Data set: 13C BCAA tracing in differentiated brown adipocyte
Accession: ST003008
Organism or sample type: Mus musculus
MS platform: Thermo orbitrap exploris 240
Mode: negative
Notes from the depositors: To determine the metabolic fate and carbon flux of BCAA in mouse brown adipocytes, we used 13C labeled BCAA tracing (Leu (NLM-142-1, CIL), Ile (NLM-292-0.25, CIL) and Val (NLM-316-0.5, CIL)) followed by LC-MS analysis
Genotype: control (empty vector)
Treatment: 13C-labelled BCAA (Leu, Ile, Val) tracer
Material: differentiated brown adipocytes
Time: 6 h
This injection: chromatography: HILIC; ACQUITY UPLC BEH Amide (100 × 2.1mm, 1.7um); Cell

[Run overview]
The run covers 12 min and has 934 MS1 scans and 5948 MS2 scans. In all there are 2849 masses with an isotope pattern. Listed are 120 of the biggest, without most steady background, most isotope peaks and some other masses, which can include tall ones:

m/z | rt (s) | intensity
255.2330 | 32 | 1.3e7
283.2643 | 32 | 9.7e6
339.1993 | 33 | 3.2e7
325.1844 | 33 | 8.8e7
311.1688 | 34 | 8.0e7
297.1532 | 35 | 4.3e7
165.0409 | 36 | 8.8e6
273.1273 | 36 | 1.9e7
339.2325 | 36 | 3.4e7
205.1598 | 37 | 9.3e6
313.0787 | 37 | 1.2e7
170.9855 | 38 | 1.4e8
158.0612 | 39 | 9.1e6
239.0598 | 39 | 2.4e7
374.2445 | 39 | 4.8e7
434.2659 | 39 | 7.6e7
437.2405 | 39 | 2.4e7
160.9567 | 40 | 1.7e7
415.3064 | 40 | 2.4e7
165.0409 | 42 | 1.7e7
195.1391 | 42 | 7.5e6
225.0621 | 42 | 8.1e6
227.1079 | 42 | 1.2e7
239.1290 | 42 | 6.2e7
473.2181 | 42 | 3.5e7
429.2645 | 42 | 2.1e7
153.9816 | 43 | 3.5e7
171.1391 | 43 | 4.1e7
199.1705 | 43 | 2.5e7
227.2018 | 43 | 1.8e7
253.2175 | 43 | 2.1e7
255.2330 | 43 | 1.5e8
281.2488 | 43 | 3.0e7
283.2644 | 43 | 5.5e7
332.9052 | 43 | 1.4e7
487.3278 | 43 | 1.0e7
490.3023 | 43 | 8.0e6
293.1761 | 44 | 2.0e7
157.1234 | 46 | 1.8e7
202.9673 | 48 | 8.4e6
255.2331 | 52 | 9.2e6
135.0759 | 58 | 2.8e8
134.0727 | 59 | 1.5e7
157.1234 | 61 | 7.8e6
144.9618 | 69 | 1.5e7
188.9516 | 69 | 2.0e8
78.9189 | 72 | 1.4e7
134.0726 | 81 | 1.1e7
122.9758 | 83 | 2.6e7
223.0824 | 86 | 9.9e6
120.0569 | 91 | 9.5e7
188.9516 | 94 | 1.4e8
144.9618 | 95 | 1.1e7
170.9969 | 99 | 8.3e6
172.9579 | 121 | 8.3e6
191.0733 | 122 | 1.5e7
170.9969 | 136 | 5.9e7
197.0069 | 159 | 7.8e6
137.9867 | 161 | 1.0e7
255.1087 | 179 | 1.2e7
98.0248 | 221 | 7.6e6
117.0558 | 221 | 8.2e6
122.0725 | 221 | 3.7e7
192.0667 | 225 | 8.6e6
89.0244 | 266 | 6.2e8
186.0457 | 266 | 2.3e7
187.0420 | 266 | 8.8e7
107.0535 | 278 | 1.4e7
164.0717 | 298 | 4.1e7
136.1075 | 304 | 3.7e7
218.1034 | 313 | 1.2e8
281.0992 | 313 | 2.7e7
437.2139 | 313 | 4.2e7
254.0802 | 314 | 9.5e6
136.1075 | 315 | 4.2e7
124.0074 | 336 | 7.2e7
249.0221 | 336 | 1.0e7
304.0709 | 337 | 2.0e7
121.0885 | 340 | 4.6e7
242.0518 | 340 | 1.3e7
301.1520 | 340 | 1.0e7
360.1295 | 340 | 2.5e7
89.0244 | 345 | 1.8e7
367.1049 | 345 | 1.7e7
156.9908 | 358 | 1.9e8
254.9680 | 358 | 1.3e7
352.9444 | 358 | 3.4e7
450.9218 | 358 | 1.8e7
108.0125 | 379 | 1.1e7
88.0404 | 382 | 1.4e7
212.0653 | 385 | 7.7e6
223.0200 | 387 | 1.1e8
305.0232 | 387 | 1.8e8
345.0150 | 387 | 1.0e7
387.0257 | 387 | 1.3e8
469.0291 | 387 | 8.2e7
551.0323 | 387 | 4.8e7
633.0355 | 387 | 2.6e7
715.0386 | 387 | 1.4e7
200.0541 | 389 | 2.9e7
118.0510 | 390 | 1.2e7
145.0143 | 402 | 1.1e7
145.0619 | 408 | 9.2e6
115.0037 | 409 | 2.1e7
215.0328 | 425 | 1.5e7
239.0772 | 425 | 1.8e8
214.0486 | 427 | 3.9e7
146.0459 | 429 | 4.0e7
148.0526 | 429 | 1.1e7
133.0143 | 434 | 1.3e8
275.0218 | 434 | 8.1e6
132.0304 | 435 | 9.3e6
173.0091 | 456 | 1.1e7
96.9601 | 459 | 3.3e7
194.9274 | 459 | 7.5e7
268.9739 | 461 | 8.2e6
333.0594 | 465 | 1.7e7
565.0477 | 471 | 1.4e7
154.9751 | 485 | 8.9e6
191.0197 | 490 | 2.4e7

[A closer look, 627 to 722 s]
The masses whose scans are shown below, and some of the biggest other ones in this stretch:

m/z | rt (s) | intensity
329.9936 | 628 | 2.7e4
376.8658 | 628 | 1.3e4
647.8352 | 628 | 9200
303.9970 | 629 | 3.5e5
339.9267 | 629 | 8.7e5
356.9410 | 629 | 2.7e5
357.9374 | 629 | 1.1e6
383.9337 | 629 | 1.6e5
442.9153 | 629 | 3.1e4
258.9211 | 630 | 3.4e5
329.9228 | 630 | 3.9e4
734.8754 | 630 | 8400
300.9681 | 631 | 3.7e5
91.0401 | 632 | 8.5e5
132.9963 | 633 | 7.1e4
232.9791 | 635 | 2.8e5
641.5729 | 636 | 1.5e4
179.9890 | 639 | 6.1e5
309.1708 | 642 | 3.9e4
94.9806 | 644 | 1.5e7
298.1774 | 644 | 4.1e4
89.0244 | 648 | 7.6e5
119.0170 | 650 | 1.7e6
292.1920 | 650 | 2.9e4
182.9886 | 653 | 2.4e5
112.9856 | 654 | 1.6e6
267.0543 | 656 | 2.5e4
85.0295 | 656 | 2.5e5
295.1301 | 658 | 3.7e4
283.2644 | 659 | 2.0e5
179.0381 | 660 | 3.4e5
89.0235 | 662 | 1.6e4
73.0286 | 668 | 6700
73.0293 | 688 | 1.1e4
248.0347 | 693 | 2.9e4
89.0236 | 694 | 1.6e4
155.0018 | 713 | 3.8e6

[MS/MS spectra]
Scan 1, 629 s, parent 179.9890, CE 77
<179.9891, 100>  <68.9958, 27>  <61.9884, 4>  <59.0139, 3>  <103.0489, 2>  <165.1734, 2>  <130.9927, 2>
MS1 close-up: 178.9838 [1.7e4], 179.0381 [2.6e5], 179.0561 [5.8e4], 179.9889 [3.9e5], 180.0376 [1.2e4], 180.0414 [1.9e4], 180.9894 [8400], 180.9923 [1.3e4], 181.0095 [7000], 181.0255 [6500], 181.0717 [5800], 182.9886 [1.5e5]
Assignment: Ion formula probably C3F6NO-.
Peak assignments: 68.9958: CF3-; 130.9927: C3F5- loss of FNO; 179.9891: precursor

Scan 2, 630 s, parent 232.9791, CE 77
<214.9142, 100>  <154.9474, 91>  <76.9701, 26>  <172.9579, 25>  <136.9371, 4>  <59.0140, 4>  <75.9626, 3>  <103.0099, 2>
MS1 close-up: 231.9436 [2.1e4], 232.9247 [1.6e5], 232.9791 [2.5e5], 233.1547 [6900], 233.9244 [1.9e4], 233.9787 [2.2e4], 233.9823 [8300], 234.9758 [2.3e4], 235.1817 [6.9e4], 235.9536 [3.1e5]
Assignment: Likely inorganic or metal-containing ion.

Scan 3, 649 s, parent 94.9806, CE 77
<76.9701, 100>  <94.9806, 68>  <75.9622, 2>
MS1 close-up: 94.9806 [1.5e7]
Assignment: Ion formula CH3O3S-; adduct and structure open. May be an in-source fragment.
Peak assignments: 76.9701: CHO2S- loss of H2O; 94.9806: precursor

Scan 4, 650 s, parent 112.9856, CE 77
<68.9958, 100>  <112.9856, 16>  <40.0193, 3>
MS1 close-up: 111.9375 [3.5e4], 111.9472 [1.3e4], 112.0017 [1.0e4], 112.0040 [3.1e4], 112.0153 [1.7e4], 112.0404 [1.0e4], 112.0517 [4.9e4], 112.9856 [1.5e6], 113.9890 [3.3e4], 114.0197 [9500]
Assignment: Ion formula C2F3O2-; adduct and structure open. Likely class: Carboxylic acids and derivatives. May be an in-source fragment.
Peak assignments: 68.9958: CF3- loss of CO2; 112.9856: precursor

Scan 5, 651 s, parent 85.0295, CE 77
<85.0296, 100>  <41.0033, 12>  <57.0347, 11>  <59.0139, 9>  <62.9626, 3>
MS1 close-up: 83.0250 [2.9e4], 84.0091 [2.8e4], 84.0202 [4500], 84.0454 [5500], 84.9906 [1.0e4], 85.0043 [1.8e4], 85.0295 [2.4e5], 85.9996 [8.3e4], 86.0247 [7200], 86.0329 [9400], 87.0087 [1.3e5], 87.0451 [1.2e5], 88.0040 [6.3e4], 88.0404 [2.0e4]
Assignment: Likely formula C4H6O2 ([M-H]-, ion C4H5O2-).
Peak assignments: 41.0033: C2HO- loss of C2H4O; 57.0347: C3H5O- loss of CO; 59.0139: C2H3O2- loss of C2H2; 85.0296: precursor
Structure candidates for C4H6O2 [M-H]-, most likely first: Methacrylic acid, C=C(C)C(=O)O, p=0.29; But-3-enoic acid, C=CCC(=O)O, p=0.08; buta-1,3-diene-2,3-diol, C=C(O)C(=C)O, p=0.08; Vinyl acetate, C=COC(C)=O, p=0.04; none of these, p=0.51

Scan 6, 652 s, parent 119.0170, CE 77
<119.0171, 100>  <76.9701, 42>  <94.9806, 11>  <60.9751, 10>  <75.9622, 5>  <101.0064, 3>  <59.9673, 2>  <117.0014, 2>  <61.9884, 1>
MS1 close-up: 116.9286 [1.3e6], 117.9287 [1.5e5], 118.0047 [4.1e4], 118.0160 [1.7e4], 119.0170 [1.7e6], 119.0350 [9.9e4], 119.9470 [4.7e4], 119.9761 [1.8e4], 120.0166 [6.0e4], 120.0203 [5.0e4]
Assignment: Ion formula probably C4H7O2S-. Likely class: Sulfonyls.
Peak assignments: 60.9751: CHOS- loss of C3H6O; 76.9701: CHO2S- loss of C3H6; 101.0064: C4H5OS- loss of H2O; 119.0171: precursor

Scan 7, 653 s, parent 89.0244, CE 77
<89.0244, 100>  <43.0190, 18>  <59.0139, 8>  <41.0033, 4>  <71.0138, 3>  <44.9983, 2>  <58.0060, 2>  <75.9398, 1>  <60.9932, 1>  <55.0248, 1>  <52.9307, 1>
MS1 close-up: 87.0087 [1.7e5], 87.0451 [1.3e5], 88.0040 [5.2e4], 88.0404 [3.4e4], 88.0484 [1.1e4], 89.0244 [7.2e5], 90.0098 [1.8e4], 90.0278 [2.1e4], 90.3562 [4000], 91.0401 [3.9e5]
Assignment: Ion formula C3H5O3-; adduct and structure open.
Peak assignments: 41.0033: C2HO- loss of CH4O2; 43.0190: C2H3O- loss of CH2O2; 44.9983: CHO2- loss of C2H4O; 59.0139: C2H3O2- loss of CH2O; 60.9932: CHO3- loss of C2H4; 71.0138: C3H3O2- loss of H2O; 89.0244: precursor

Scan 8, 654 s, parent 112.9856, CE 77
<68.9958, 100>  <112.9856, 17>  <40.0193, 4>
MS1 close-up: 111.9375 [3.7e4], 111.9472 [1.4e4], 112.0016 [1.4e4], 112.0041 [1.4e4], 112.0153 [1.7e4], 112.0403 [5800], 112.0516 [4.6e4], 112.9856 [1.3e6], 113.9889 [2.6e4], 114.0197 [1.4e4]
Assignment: Ion formula C2F3O2-; adduct and structure open. Likely class: Carboxylic acids and derivatives. May be an in-source fragment.
Peak assignments: 68.9958: CF3- loss of CO2; 112.9856: precursor

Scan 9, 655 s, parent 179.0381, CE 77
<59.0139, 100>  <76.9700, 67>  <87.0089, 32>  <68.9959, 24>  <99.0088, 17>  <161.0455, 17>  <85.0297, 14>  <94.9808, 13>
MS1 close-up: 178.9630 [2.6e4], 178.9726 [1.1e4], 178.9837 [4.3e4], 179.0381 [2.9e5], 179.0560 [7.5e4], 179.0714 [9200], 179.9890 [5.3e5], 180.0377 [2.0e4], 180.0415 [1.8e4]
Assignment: Formula C6H12O4S ([M-H]-), rings plus double bonds: 1. No structure assigned.
Peak assignments: 59.0139: C2H3O2-; 76.9700: CHO2S-; 85.0297: C4H5O2- loss of C2H6O2S; 87.0089: C3H3O3- loss of C3H8OS; 94.9808: CH3O3S- loss of C5H8O; 99.0088: C4H3O3-

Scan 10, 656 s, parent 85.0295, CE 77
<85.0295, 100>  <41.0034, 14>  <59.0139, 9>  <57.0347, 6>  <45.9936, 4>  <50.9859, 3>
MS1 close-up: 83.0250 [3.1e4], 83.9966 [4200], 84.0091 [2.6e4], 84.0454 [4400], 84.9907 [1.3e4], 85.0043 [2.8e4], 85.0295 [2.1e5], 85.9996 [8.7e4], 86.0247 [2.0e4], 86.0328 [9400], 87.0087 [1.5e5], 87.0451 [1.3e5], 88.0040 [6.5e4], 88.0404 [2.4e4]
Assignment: Likely formula C4H6O2 ([M-H]-, ion C4H5O2-).
Peak assignments: 41.0034: C2HO- loss of C2H4O; 57.0347: C3H5O- loss of CO; 59.0139: C2H3O2- loss of C2H2; 85.0295: precursor
Structure candidates for C4H6O2 [M-H]-, most likely first: Methacrylic acid, C=C(C)C(=O)O, p=0.15; But-3-enoic acid, C=CCC(=O)O, p=0.08; buta-1,3-diene-2,3-diol, C=C(O)C(=C)O, p=0.08; Vinyl acetate, C=COC(C)=O, p=0.04; none of these, p=0.65

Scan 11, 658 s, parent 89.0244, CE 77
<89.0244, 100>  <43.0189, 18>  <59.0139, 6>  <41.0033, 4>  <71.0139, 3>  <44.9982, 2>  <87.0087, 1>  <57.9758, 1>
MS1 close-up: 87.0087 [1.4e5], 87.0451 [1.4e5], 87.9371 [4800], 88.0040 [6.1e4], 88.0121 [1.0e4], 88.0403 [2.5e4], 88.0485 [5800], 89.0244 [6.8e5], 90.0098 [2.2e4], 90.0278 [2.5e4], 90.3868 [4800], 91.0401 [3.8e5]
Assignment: Ion formula C3H5O3-; adduct and structure open.
Peak assignments: 41.0033: C2HO- loss of CH4O2; 43.0189: C2H3O- loss of CH2O2; 44.9982: CHO2- loss of C2H4O; 59.0139: C2H3O2- loss of CH2O; 71.0139: C3H3O2- loss of H2O; 89.0244: precursor

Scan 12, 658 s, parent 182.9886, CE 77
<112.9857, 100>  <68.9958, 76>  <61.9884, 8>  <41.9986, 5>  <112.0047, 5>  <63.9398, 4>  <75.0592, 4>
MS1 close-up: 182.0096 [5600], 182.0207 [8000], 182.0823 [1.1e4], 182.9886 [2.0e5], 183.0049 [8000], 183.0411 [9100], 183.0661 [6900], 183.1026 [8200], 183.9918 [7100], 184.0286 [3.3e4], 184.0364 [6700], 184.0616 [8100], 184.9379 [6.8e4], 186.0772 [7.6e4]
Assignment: Ion formula C3HF6O2-; adduct and structure open. Likely class: Organooxygen compounds.
Peak assignments: 68.9958: CF3-; 112.9857: C2F3O2- loss of CHF3

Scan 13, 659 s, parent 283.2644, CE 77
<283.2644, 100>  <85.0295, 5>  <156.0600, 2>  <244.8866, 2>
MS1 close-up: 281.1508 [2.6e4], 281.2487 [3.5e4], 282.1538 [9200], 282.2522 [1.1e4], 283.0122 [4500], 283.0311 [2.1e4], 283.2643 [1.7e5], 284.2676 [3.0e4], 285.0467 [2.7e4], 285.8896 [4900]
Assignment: Ion formula C18H35O2-; adduct and structure open.
Peak assignments: 85.0295: C4H5O2-; 283.2644: precursor

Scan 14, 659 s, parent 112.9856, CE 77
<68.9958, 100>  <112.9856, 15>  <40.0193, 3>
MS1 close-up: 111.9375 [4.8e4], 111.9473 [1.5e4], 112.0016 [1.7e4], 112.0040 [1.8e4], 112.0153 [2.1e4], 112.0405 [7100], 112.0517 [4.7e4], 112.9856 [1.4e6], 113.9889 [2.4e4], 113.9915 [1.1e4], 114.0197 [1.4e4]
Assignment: Ion formula C2F3O2-; adduct and structure open. Likely class: Carboxylic acids and derivatives. May be an in-source fragment.
Peak assignments: 68.9958: CF3- loss of CO2; 112.9856: precursor

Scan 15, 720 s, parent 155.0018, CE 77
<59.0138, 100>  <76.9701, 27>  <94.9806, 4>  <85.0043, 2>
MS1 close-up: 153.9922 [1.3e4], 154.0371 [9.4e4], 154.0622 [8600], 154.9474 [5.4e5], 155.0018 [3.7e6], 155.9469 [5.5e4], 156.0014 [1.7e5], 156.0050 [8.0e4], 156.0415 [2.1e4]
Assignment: Ion formula probably C3H7O5S-. The call may need more than this one scan.
Peak assignments: 59.0138: C2H3O2- loss of CH4O3S; 76.9701: CHO2S- loss of C2H6O3
Structure candidates for C3H8O5S [M-H]-, most likely first: LLQ, O=S(=O)(O)CC(O)CO, p=0.45; 2,2-dihydroxypropane-1-sulfonic acid, CC(O)(O)CS(=O)(=O)O, p=0.03; none of these, p=0.52

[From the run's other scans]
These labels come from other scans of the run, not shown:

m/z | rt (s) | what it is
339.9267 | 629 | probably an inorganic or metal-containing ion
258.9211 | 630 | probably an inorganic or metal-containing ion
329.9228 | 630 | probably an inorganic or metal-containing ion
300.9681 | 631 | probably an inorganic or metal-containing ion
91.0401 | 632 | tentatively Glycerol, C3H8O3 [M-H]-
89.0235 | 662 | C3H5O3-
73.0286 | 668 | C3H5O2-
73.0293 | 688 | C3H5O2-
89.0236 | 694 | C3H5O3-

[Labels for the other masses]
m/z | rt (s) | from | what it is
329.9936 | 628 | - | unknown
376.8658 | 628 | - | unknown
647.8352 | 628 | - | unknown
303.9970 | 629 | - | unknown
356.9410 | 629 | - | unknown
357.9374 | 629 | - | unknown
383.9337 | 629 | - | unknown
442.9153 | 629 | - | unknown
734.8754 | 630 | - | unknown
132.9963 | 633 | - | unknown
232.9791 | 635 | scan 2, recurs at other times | probably an inorganic or metal-containing ion (perhaps background, or a peak's tail)
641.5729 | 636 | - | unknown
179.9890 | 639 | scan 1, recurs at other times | tentatively C3F6NO- (perhaps background, or a peak's tail)
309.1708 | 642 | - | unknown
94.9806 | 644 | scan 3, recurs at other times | probably CH3O3S- (perhaps background, or a peak's tail)
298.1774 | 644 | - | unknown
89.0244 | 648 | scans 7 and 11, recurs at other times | C3H5O3- (perhaps background, or a peak's tail)
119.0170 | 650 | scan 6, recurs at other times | tentatively C4H7O2S- (perhaps background, or a peak's tail)
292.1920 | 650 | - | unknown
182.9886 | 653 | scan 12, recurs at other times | C3HF6O2- (perhaps background, or a peak's tail)
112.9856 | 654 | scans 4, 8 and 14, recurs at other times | C2F3O2- (perhaps background, or a peak's tail)
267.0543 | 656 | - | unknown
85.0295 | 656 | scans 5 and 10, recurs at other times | probably C4H6O2 [M-H]- (perhaps background, or a peak's tail)
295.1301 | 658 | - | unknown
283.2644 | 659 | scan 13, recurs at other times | C18H35O2- (perhaps background, or a peak's tail)
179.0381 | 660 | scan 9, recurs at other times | probably C6H12O4S [M-H]- (perhaps background, or a peak's tail)
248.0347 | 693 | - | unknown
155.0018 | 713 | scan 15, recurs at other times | tentatively C3H7O5S- (perhaps background, or a peak's tail)